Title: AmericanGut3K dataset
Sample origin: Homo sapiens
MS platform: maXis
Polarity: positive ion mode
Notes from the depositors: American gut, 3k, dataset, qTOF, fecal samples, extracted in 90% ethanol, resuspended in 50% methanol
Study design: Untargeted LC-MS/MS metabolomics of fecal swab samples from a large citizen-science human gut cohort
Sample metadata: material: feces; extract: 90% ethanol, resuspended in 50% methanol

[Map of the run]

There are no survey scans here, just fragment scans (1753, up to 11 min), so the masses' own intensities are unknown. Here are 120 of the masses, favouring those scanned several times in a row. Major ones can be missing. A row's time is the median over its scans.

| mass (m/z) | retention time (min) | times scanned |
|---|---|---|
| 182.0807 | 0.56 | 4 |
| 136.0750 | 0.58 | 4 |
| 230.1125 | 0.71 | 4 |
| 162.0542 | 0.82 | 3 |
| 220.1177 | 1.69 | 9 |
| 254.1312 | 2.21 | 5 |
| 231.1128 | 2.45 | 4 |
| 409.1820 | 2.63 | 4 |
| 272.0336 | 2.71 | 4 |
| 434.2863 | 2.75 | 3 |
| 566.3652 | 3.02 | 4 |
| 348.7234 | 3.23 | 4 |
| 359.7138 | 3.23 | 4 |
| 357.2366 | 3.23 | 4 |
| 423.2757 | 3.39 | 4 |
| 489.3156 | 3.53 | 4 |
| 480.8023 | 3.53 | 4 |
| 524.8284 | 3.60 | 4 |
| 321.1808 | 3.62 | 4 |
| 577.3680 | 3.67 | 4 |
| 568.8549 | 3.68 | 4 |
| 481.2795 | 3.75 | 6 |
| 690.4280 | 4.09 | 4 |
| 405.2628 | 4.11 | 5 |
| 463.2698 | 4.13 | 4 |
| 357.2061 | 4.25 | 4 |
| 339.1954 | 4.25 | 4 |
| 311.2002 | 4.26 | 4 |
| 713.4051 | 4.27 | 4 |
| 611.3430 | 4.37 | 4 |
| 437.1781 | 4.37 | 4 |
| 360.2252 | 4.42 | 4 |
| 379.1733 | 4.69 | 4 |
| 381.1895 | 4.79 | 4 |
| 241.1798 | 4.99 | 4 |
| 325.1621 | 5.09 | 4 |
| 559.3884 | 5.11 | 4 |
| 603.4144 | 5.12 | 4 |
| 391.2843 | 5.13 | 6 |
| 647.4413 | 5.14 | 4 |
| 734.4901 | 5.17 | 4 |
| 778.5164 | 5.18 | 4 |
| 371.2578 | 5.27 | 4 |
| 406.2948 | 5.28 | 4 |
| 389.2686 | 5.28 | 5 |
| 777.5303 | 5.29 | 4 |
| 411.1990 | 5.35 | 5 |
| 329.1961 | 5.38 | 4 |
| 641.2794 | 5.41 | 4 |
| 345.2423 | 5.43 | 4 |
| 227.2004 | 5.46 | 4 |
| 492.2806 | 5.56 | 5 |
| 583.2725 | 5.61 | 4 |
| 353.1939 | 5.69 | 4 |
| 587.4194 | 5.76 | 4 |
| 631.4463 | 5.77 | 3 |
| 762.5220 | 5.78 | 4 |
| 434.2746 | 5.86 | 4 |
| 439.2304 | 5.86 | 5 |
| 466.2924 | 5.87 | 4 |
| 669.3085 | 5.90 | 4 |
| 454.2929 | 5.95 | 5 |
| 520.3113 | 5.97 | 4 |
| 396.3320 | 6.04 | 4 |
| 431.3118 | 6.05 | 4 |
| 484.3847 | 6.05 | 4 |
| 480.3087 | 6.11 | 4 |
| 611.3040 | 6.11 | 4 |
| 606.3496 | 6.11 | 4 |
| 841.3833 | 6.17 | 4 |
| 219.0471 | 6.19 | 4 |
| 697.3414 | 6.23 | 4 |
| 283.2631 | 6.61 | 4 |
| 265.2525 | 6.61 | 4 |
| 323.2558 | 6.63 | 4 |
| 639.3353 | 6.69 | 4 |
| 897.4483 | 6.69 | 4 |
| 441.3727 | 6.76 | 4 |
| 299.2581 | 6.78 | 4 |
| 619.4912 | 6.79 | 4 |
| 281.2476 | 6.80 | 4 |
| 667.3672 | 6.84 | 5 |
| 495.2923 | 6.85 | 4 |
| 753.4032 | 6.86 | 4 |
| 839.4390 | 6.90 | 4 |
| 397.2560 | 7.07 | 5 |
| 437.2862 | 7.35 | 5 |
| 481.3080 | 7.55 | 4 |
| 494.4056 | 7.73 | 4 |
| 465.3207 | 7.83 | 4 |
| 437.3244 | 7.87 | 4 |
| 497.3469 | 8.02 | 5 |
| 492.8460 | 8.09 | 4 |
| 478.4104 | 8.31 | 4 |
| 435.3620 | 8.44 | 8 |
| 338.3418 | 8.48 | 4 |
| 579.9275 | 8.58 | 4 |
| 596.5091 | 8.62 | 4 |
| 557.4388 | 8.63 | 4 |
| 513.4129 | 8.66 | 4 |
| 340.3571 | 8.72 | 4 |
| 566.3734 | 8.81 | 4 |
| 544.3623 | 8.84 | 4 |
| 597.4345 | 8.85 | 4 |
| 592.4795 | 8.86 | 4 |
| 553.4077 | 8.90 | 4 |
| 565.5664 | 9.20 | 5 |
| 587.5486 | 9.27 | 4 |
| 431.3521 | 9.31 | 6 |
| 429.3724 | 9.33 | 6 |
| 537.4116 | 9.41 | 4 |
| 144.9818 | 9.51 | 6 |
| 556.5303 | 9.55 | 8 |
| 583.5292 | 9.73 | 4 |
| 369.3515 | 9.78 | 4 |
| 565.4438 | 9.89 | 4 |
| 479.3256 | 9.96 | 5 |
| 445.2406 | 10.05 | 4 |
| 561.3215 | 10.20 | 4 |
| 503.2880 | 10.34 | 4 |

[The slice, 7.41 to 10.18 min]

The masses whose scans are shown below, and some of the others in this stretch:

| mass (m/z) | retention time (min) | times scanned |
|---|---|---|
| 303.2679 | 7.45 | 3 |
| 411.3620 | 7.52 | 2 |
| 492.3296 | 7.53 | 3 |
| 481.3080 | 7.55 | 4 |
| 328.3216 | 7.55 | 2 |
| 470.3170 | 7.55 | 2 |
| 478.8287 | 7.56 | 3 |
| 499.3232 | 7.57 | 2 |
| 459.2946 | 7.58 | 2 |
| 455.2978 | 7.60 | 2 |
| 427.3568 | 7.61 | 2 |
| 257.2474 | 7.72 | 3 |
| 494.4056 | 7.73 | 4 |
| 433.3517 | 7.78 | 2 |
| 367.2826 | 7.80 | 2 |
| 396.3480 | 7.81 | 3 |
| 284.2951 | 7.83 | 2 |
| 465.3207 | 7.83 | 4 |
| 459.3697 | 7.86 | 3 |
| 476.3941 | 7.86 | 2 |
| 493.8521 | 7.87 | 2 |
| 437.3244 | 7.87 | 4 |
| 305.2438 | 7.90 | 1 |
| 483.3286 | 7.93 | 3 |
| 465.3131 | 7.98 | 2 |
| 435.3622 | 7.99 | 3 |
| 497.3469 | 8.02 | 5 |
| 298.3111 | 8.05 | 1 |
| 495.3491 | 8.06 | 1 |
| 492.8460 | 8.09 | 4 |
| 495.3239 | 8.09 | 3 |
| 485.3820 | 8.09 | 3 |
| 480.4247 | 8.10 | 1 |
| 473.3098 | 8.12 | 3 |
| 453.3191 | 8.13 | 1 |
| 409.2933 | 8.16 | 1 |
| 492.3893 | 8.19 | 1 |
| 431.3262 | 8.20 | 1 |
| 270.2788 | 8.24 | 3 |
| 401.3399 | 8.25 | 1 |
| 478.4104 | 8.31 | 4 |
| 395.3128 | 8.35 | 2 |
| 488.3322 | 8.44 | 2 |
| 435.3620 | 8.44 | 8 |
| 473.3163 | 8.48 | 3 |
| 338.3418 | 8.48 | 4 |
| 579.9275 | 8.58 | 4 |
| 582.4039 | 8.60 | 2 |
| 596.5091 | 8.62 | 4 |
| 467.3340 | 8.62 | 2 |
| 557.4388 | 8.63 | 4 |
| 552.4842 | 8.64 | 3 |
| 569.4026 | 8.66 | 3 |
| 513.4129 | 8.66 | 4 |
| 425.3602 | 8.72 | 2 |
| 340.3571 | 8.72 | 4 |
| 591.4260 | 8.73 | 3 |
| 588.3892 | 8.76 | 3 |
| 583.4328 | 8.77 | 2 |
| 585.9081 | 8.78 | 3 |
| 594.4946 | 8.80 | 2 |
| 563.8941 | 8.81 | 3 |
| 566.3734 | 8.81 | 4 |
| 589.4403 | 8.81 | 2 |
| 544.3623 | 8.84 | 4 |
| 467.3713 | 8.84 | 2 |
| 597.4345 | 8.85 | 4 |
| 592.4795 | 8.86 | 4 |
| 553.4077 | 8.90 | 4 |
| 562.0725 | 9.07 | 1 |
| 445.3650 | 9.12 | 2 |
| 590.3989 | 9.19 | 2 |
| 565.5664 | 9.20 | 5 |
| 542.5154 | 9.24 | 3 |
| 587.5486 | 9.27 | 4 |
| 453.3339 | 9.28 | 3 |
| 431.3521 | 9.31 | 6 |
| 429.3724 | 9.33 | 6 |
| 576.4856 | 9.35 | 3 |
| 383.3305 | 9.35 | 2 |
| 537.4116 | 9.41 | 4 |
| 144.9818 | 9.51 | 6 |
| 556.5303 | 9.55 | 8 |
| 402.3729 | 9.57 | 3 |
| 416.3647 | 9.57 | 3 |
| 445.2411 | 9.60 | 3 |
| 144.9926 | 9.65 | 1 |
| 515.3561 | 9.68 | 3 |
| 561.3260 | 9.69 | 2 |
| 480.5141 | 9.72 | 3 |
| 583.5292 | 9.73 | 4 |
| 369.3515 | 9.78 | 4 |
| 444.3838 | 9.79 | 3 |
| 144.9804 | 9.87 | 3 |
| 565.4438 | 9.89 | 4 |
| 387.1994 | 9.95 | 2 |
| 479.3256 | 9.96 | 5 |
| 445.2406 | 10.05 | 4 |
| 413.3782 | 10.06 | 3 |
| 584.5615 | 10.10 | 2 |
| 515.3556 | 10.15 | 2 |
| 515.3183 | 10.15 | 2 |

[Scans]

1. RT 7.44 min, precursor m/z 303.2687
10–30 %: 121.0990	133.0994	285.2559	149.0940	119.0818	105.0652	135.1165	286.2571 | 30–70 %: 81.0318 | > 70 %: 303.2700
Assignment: Low-mass fragments fit 135.1165 C10H15+.

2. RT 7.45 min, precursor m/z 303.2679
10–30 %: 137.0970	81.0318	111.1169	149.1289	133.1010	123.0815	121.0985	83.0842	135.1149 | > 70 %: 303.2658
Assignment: Ion formula C21H35O+; adduct and structure open. A better scan would help confirm this.

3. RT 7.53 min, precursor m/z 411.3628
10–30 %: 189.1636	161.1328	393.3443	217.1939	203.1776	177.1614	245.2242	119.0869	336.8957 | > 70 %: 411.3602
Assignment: Ion formula probably C29H47O+.

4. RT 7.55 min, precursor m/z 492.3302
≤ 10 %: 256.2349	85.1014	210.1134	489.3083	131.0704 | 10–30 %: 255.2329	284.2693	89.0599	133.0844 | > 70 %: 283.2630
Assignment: Low-mass fragments fit 131.0704 C6H11O3+, 89.0599 C4H9O2+, 85.1014 C6H13+.

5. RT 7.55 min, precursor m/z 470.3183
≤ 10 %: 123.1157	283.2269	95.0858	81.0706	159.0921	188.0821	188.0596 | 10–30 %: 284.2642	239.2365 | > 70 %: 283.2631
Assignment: Low-mass fragments fit 95.0858 C7H11+, 81.0706 C6H9+.

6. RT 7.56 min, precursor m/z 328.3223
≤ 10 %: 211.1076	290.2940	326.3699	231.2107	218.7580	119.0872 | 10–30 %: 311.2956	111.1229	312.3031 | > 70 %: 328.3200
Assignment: Ion formula probably C20H42NO2+.

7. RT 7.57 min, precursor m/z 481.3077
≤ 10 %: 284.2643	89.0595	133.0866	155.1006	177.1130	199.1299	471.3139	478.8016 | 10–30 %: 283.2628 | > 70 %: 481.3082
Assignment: Low-mass fragments fit 133.0866 C6H13O3+, 89.0595 C4H9O2+. Commonly read as 133.0866 (polyethylene glycol unit), 89.0595 (polyethylene glycol unit), though other structures fit.

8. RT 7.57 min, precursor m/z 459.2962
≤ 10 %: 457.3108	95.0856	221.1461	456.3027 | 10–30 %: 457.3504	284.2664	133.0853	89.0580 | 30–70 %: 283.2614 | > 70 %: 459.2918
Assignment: Ion formula probably C24H43O8+. A better scan would help confirm this.
Peak formulas, by exact mass:
459.2918: C24H43O8+ (precursor)
283.2614: C18H35O2+
133.0853: C6H13O3+
95.0856: C7H11+

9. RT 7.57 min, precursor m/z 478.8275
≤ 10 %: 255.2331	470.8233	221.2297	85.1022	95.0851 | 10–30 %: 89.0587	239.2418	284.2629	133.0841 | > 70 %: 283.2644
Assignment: Low-mass fragments fit 95.0851 C7H11+, 89.0587 C4H9O2+. Commonly read as 89.0587 (polyethylene glycol unit), though other structures fit.

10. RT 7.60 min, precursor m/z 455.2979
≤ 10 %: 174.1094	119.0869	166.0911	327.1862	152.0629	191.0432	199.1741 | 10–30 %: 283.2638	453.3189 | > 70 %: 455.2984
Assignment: Unassigned.

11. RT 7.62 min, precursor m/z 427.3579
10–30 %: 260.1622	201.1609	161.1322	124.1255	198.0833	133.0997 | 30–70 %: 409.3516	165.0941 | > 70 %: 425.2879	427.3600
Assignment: Low-mass fragments fit 161.1322 C12H17+.

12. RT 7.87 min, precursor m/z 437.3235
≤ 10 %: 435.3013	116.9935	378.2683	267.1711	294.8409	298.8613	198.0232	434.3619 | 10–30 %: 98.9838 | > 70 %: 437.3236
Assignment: Ion formula probably C24H46NaO5+. This ion alone may not settle the call.

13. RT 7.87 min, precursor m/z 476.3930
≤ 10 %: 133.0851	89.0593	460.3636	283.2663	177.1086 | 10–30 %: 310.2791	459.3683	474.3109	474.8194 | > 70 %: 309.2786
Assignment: Ion formula C26H54NO6+; adduct and structure open. Some main peaks are unassigned, so the spectrum may be mixed.

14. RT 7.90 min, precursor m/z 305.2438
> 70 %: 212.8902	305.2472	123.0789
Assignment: Ion formula probably C18H34NaO2+. This ion alone may not settle the call.

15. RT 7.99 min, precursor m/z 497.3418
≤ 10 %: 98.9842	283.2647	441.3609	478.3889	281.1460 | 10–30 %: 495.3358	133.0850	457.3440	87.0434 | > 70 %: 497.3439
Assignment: Low-mass fragments fit 87.0434 C4H7O2+.

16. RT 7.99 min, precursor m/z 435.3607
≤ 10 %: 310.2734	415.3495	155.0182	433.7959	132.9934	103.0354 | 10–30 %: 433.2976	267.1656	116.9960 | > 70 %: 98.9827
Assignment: Ion formula probably C24H52O4P+.

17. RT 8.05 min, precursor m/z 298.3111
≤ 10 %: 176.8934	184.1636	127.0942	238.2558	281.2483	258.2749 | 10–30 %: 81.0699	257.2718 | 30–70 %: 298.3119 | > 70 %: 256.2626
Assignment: Ion C19H40NO+, likely [M+H]+ of C19H39NO; structure open. A better scan would help confirm this.
Candidates for C19H39NO [M+H]+, with the chance of each:
Hexadecanoic acid propylamide, CCCCCCCCCCCCCCCC(=O)NCCC (10%)
Palmitoylisopropylamide, CCCCCCCCCCCCCCCC(=O)NC(C)C (5%)
not listed (85%)
Peak formulas, by exact mass:
298.3119: C19H40NO+ (precursor)
256.2626: C16H34NO+ loss of C3H6
81.0699: C6H9+

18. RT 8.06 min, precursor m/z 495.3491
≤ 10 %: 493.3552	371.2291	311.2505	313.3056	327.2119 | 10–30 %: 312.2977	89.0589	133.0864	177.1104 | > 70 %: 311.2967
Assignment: Ion formula probably C32H47O4+. A better scan would help confirm this.

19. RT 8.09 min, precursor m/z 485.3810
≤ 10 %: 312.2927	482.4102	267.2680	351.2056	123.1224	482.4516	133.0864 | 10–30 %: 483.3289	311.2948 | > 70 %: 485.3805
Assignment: Ion formula probably C28H53O6+. A better scan would help confirm this.

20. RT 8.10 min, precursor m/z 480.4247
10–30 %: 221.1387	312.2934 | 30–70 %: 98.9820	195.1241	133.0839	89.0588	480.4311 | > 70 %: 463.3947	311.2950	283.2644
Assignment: Ion formula probably C26H58NO6+. Some main peaks are unassigned, so the spectrum may be mixed.

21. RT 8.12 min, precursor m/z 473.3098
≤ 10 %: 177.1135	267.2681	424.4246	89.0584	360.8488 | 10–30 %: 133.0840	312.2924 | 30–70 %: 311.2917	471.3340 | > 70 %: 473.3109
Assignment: Ion formula probably C25H45O8+. A better scan would help confirm this.

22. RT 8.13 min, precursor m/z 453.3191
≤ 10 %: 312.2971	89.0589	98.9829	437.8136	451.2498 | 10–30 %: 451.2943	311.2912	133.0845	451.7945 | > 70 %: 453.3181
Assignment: Ion formula probably C26H45O6+. A better scan would help confirm this.

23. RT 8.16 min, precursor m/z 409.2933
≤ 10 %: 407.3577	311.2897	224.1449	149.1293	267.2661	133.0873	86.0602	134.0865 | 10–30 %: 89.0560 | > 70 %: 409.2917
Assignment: Ion formula probably C24H41O5+. A better scan would help confirm this.

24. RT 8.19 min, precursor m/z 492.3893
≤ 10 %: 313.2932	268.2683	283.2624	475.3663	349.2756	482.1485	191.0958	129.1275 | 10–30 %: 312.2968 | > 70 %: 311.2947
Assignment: Ion formula probably C26H54NO7+. This ion alone may not settle the call.
Peak formulas, by exact mass:
311.2947: C20H39O2+
283.2624: C18H35O2+

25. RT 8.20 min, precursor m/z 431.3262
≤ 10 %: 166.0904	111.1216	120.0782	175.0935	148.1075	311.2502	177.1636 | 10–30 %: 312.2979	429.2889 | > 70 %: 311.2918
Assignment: Ion formula probably C26H43N2O3+.
Peak formulas, by exact mass:
311.2918: C20H39O2+
177.1636: C13H21+

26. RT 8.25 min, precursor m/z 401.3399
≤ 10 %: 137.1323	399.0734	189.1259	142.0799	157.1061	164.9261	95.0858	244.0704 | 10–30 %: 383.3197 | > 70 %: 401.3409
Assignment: Ion formula probably C27H45O2+. A better scan would help confirm this.

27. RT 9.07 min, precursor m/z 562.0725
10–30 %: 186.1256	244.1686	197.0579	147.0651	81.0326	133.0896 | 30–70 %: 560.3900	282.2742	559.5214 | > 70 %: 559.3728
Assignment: Unassigned.

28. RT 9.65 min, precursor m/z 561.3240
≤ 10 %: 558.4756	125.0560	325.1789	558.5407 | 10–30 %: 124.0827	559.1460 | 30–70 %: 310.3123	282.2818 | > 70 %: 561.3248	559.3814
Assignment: No annotation.

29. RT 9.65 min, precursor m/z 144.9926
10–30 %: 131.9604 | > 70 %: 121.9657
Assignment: Reads as inorganic or metal-containing ion.

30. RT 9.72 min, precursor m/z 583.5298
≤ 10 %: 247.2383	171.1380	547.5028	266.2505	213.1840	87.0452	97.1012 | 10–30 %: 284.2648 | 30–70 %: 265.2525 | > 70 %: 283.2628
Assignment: Ion formula C36H71O5+; adduct and structure open. A better scan would help confirm this.
Candidates for C36H70O5 [M+H]+, with the chance of each:
12-(12-hydroxyoctadecanoyloxy)octadecanoic acid, CCCCCCC(O)CCCCCCCCCCC(=O)OC(CCCCCC)CCCCCCCCCCC(=O)O (18%)
12-(7-hydroxyoctadecanoyloxy)octadecanoic acid, CCCCCCCCCCCC(O)CCCCCC(=O)OC(CCCCCC)CCCCCCCCCCC(=O)O (7%)
2-(2-hexadecanoyloxyethoxy)ethyl hexadecanoate, CCCCCCCCCCCCCCCC(=O)OCCOCCOC(=O)CCCCCCCCCCCCCCC (4%)
4-(12-hydroxyoctadecanoyloxy)octadecanoic acid, CCCCCCCCCCCCCCC(CCC(=O)O)OC(=O)CCCCCCCCCCC(O)CCCCCC (3%)
not listed (68%)
Peak formulas, by exact mass:
283.2628: C18H35O2+
265.2525: C18H33O+
213.1840: C13H25O2+
171.1380: C10H19O2+
97.1012: C7H13+

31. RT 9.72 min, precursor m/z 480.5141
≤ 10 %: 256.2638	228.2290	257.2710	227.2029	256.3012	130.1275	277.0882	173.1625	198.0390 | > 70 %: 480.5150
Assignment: Ion formula probably C32H66NO+.

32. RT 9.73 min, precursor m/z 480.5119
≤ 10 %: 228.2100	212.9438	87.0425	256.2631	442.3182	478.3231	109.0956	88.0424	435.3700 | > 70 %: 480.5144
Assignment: Ion formula probably C32H66NO+. A better scan would help confirm this.

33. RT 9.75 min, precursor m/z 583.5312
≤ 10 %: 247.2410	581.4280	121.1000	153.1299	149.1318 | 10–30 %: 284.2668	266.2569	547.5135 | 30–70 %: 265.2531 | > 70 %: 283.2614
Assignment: Ion formula C36H71O5+; adduct and structure open. A better scan would help confirm this.
Candidates for C36H70O5 [M+H]+, with the chance of each:
12-(12-hydroxyoctadecanoyloxy)octadecanoic acid, CCCCCCC(O)CCCCCCCCCCC(=O)OC(CCCCCC)CCCCCCCCCCC(=O)O (16%)
12-(7-hydroxyoctadecanoyloxy)octadecanoic acid, CCCCCCCCCCCC(O)CCCCCC(=O)OC(CCCCCC)CCCCCCCCCCC(=O)O (7%)
2-(2-hexadecanoyloxyethoxy)ethyl hexadecanoate, CCCCCCCCCCCCCCCC(=O)OCCOCCOC(=O)CCCCCCCCCCCCCCC (4%)
4-(12-hydroxyoctadecanoyloxy)octadecanoic acid, CCCCCCCCCCCCCCC(CCC(=O)O)OC(=O)CCCCCCCCCCC(O)CCCCCC (3%)
not listed (70%)
Peak formulas, by exact mass:
283.2614: C18H35O2+
265.2531: C18H33O+
247.2410: C18H31+
149.1318: C11H17+
121.1000: C9H13+

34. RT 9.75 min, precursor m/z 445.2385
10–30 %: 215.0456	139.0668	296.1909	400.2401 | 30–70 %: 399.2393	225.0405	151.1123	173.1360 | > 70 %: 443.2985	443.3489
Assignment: Ion formula probably C27H30FN4O+. A better scan would help confirm this.

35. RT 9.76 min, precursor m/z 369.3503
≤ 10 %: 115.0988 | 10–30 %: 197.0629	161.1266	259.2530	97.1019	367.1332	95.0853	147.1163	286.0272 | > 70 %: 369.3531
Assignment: Ion formula C27H45+; adduct and structure open. A better scan would help confirm this.

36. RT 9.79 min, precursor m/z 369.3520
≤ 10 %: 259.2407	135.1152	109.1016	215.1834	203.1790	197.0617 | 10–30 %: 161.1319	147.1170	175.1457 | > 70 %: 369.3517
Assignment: Ion formula C27H45+; adduct and structure open.

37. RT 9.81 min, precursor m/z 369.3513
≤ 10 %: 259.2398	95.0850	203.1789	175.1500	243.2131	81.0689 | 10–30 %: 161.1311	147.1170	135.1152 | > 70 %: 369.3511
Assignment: [M+H-H2O]+ of C27H46O; best candidate, uncertain: Cholesterol, CC(C)CCCC(C)C1CCC2C3CC=C4CC(O)CCC4(C)C3CCC12C.

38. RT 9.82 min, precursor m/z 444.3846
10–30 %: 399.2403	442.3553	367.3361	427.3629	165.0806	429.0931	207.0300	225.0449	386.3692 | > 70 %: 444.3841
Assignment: Ion formula probably C29H50NO2+. A better scan would help confirm this.

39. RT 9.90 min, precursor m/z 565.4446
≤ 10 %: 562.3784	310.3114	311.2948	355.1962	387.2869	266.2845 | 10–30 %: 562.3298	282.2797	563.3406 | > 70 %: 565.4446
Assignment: No confident match or formula.

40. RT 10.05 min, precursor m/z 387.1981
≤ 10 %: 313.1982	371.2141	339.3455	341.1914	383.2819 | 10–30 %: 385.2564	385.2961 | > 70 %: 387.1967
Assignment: Neutral losses: CH2O2 to 341.1914, C2H2O3 to 313.1982.

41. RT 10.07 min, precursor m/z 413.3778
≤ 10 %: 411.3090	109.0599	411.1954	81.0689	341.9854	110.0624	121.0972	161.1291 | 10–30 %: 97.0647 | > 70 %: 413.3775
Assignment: Ion C29H49O+, likely [M+H]+ of C29H48O; structure open.

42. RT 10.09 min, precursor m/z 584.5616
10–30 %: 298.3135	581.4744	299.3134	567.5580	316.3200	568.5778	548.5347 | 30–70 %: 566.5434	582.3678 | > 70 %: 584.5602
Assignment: Ion formula probably C36H74NO4+.

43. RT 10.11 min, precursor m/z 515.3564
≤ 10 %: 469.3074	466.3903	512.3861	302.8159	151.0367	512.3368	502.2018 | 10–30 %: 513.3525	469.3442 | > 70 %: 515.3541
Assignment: Ion formula probably C28H51O8+. A better scan would help confirm this.

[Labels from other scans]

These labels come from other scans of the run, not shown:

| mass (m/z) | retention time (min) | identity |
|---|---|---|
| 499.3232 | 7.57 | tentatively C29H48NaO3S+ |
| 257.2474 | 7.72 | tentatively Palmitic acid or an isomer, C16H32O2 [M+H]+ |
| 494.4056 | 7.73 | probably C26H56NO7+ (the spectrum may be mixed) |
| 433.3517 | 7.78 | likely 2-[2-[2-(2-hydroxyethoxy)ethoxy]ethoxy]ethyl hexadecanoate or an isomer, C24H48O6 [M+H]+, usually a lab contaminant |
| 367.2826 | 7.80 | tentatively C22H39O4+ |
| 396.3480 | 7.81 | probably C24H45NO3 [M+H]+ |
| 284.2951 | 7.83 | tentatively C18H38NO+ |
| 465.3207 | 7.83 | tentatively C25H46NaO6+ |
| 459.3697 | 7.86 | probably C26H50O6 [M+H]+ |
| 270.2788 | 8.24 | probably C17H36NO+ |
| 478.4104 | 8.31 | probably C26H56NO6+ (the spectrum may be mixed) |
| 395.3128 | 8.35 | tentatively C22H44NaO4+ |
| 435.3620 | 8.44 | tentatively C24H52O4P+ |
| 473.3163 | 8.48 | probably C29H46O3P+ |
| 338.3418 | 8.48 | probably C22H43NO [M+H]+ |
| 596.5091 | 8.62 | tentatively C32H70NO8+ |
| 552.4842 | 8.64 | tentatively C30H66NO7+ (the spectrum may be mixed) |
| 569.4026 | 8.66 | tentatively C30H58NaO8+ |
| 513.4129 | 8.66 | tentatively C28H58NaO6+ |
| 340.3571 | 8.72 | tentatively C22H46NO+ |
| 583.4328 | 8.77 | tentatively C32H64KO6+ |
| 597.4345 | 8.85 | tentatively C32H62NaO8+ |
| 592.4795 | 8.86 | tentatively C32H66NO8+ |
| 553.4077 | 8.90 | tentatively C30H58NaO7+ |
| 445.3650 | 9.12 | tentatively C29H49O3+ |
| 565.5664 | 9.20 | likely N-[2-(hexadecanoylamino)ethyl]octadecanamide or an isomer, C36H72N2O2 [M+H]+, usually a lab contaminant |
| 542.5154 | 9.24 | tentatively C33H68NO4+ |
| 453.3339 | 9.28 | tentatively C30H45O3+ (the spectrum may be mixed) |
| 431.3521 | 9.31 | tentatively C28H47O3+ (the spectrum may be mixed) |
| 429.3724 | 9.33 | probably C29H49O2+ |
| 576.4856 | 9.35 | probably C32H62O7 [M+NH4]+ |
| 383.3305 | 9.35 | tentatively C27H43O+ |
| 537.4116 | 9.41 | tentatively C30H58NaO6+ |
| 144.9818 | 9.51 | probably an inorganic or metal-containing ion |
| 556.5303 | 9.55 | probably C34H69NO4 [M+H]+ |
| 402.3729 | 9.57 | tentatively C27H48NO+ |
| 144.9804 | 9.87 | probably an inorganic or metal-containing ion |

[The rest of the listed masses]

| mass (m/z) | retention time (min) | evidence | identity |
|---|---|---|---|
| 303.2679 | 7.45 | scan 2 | probably C21H35O+ |
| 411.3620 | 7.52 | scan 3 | tentatively C29H47O+ |
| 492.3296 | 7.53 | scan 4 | unknown |
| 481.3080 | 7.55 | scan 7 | unknown |
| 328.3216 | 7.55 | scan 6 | tentatively C20H42NO2+ |
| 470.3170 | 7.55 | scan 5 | unknown |
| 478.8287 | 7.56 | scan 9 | unknown |
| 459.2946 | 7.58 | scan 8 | tentatively C24H43O8+ |
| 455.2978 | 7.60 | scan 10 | unknown |
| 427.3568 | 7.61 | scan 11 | unknown |
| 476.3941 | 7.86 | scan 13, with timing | probably [M+NH4]+ of the molecule that gives 459.3697 (C26H50O6) |
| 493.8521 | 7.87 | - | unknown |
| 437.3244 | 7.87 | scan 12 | tentatively C24H46NaO5+ |
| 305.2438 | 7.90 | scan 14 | tentatively C18H34NaO2+ |
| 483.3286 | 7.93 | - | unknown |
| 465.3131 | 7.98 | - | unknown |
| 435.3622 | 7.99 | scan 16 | tentatively C24H52O4P+ |
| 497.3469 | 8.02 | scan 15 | unknown |
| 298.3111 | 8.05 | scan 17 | probably C19H39NO [M+H]+ |
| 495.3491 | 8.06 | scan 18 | tentatively C32H47O4+ |
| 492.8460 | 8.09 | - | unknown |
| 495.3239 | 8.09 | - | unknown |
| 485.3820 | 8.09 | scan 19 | tentatively C28H53O6+ |
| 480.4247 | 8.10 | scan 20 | tentatively C26H58NO6+ (the spectrum may be mixed) |
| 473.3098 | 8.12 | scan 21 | tentatively C25H45O8+ |
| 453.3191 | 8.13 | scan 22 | tentatively C26H45O6+ |
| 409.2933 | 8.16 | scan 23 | tentatively C24H41O5+ |
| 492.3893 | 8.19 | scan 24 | tentatively C26H54NO7+ |
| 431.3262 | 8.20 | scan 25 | tentatively C26H43N2O3+ |
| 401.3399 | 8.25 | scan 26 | tentatively C27H45O2+ |
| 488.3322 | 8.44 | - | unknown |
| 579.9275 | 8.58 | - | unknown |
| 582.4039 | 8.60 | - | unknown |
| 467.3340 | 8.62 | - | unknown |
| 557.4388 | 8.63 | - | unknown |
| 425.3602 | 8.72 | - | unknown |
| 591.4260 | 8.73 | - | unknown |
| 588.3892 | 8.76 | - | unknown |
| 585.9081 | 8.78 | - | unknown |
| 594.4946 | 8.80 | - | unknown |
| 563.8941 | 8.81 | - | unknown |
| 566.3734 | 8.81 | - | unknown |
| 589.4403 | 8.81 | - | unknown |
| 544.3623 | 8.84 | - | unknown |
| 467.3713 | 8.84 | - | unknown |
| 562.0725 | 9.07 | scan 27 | unknown |
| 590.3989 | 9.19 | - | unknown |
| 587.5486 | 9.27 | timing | probably [M+Na]+ of the molecule that gives 565.5664 (likely N-[2-(hexadecanoylamino)ethyl]octadecanamide or an isomer), usually a lab contaminant |
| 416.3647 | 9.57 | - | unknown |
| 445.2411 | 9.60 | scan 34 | tentatively C27H30FN4O+ |
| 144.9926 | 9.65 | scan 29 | probably an inorganic or metal-containing ion |
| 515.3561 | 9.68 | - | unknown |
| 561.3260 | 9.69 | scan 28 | unknown |
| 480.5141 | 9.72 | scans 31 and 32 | tentatively C32H66NO+ |
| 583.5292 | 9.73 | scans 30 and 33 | probably C36H71O5+ |
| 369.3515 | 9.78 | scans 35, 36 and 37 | tentatively Cholesterol, C27H46O [M+H-H2O]+ |
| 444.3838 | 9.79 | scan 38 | tentatively C29H50NO2+ |
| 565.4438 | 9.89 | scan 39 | unknown |
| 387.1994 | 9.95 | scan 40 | unknown |
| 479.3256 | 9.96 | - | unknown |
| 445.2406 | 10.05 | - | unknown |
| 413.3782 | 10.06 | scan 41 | probably C29H48O [M+H]+ |
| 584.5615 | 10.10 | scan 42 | tentatively C36H74NO4+ |
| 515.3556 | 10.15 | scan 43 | tentatively C28H51O8+ |
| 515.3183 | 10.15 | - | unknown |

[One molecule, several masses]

- At 7.86 min, 2 masses probably come from one molecule, C26H50O6: 459.3697 [M+H]+ and 476.3941 [M+NH4]+.
- At 9.20 min, 2 masses probably come from one molecule, likely N-[2-(hexadecanoylamino)ethyl]octadecanamide or an isomer (C36H72N2O2), usually a lab contaminant: 565.5664 [M+H]+ and 587.5486 [M+Na]+.